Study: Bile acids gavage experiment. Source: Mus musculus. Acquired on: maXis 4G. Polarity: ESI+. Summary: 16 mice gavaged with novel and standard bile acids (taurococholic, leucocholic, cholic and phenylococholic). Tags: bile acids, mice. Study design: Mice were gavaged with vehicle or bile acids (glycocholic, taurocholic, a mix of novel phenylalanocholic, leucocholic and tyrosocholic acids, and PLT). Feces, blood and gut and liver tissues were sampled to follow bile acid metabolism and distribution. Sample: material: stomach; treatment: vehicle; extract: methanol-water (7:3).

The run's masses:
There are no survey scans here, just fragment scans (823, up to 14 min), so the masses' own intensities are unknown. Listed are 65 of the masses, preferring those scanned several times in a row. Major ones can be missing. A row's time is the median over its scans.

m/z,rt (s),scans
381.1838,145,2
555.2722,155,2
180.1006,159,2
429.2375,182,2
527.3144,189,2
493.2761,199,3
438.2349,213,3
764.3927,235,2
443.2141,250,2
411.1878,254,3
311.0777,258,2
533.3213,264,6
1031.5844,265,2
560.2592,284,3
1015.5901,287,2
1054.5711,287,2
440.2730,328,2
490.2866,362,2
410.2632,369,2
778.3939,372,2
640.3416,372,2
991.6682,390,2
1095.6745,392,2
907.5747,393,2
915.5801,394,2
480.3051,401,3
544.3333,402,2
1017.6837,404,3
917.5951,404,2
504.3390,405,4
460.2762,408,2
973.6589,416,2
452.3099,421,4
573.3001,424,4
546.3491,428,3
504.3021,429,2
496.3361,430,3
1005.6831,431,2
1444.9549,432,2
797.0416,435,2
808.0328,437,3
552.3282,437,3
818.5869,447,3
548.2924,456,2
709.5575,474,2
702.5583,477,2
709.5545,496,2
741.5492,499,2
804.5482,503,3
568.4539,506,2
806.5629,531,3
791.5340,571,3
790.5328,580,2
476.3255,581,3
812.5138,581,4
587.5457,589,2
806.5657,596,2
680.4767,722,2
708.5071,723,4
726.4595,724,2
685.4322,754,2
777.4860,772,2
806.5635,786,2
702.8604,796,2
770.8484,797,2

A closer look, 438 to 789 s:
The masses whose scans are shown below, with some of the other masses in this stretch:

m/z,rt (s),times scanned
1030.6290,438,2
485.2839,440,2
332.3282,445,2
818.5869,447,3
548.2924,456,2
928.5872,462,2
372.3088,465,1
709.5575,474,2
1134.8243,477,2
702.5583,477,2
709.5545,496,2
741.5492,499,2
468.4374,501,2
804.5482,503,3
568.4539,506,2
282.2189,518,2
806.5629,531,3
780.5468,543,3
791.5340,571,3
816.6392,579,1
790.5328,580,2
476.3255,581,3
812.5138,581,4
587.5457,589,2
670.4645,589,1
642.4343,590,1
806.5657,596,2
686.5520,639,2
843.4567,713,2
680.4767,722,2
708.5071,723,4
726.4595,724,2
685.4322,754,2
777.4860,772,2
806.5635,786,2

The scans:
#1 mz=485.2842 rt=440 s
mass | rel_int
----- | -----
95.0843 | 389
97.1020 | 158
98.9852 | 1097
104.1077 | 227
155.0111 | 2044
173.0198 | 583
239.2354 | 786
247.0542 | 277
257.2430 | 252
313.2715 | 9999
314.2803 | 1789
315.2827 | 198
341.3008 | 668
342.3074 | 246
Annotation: Composition C22H46O9P+; not identified further. This scan alone may not settle the call.

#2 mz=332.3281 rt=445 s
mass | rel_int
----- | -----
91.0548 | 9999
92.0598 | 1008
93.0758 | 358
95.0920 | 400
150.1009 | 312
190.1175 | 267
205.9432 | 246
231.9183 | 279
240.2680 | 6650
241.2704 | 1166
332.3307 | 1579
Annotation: Benzyl-dimethyl-tetradecylammonium, CCCCCCCCCCCCCC[N+](C)(C)Cc1ccccc1 or a close isomer (C23H42N, [M]+). Estimated probability 0.95. Class: Benzene and substituted derivatives.

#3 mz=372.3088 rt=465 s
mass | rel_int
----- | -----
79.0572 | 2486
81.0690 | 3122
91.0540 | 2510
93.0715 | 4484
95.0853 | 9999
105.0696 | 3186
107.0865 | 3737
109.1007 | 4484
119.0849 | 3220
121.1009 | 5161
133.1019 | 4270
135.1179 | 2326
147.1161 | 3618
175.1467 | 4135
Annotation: Likely the lipid MG 18:2 (C21H38O4, [M+NH4]+). Estimated probability 0.89.

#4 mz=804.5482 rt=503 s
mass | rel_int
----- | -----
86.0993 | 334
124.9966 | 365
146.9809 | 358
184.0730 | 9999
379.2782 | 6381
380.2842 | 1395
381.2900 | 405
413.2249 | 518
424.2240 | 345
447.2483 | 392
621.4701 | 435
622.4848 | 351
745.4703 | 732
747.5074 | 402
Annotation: Likely formula C46H78NO8P ([M+H]+, ion C46H79NO8P+). Estimated probability 0.95. Class: Glycerophospholipids.

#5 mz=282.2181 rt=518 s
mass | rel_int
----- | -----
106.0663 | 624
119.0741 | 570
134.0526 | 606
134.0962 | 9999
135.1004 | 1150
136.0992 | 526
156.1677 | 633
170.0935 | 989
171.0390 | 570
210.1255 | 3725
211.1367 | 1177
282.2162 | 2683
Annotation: Low-mass fragments fit 134.0962 C9H12N+. Ranked ion formulas (unconfirmed): C13H33NO3P+ 0.19. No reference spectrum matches.

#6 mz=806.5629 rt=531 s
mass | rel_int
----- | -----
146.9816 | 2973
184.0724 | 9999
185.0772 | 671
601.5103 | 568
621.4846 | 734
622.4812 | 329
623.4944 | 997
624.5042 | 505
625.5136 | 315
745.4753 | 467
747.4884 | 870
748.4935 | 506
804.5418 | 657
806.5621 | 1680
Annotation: Composition C46H81NO8P+; not identified further. Estimated probability 0.97. Class: Glycerophospholipids.

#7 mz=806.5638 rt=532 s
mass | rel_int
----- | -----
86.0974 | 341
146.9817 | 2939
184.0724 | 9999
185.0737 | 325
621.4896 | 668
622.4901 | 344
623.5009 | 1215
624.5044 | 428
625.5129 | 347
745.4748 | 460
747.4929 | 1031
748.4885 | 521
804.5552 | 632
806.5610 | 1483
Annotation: Composition C46H81NO8P+; not identified further. Estimated probability 0.97. Class: Glycerophospholipids.

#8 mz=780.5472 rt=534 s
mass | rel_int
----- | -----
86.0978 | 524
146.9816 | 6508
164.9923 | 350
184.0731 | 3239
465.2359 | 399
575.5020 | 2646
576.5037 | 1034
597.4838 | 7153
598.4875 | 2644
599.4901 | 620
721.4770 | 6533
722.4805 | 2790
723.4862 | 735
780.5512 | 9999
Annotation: Composition C42H80NNaO8P+; not identified further. Estimated probability 0.98. Class: Glycerophospholipids.

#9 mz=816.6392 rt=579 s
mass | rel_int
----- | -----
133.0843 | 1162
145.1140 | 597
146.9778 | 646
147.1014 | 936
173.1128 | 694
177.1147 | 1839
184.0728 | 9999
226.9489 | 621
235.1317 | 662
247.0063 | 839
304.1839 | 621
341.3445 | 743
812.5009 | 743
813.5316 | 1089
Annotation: Likely the lipid PC 38:1 (C46H90NO8P, [M+H]+). Estimated probability 0.76.

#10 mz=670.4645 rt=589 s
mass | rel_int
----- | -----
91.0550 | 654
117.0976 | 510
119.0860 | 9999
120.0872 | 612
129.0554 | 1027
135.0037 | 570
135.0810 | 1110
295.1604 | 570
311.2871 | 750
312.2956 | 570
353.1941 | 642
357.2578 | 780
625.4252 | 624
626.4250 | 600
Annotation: Low-mass fragments fit 135.0810 C9H11O+, 129.0554 C6H9O3+, 119.0860 C9H11+, 91.0550 C7H7+. No formula scored well. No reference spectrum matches.

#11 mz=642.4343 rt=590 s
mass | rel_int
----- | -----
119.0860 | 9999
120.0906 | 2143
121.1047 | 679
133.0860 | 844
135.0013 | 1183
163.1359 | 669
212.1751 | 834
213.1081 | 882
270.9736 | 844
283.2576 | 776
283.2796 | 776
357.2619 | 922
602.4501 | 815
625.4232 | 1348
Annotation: Low-mass fragments fit 133.0860 C6H13O3+, 119.0860 C9H11+. No formula scored well. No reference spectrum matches.

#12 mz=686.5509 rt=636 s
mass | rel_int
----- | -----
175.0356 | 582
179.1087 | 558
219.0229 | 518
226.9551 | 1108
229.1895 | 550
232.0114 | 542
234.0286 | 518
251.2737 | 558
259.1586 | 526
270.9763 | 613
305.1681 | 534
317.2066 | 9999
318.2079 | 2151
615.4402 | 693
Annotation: Tentative composition C45H74NaO3+. The selected precursor is its M+1 isotope peak.

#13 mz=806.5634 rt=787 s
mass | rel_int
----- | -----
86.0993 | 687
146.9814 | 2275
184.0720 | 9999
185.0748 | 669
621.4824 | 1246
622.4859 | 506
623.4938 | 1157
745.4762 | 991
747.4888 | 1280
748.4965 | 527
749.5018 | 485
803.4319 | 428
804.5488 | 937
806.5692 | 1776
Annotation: Composition C46H81NO8P+; not identified further. This scan alone may not settle the call.

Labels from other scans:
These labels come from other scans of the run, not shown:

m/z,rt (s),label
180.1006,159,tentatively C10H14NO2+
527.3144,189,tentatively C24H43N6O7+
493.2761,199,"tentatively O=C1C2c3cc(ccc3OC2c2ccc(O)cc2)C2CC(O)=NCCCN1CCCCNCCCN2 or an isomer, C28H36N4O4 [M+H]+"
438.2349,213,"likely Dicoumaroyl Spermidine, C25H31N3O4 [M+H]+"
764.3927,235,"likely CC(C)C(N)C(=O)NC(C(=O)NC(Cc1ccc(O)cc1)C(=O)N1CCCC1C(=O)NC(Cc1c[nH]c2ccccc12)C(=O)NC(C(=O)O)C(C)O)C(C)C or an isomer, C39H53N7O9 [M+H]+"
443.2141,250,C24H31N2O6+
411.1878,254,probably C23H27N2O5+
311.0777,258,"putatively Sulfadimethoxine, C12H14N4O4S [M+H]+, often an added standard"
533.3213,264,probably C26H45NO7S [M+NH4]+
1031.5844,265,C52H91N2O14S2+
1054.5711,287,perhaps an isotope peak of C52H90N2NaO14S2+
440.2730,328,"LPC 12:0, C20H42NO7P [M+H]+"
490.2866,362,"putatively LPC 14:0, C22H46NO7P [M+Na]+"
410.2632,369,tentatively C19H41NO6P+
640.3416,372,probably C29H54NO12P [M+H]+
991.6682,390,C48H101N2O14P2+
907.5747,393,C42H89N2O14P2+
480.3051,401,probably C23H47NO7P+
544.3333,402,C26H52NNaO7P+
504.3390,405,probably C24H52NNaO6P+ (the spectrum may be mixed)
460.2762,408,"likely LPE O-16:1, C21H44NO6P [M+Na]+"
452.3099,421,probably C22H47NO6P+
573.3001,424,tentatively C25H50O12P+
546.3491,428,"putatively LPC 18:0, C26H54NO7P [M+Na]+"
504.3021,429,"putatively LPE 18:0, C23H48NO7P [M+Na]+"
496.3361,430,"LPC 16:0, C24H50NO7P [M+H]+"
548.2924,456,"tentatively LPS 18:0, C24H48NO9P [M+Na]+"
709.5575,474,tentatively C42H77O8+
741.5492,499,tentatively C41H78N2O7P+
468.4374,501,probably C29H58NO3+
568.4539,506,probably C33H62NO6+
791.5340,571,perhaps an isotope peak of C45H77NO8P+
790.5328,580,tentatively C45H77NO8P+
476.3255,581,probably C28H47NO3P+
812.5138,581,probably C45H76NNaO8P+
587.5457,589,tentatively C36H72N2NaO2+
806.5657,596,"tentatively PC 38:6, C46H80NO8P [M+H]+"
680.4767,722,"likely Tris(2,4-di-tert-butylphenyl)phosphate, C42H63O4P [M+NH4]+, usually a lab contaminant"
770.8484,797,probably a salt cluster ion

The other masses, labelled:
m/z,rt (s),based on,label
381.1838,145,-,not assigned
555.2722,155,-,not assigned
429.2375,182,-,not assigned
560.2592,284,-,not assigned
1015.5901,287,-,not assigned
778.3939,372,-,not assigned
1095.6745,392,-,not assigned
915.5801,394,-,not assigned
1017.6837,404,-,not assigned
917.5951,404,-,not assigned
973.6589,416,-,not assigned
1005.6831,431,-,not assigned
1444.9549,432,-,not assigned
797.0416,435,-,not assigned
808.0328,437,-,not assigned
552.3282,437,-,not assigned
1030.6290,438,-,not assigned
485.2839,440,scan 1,probably C22H46O9P+
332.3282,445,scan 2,"Benzyl-dimethyl-tetradecylammonium or an isomer, C23H42N [M]+, usually a lab contaminant"
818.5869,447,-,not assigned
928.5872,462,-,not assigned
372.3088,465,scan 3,"likely MG 18:2, C21H38O4 [M+NH4]+"
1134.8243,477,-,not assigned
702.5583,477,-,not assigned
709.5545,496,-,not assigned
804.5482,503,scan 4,probably C46H78NO8P [M+H]+
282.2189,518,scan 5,not assigned
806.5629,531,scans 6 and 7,C46H81NO8P+
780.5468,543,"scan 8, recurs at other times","C42H80NNaO8P+ (perhaps background, or a peak's tail)"
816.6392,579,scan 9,"likely PC 38:1, C46H90NO8P [M+H]+"
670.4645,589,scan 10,not assigned
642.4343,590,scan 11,not assigned
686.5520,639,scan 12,perhaps an isotope peak of C45H74NaO3+
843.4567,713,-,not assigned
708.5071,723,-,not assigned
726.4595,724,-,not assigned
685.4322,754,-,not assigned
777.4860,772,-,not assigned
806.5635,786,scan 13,probably C46H81NO8P+
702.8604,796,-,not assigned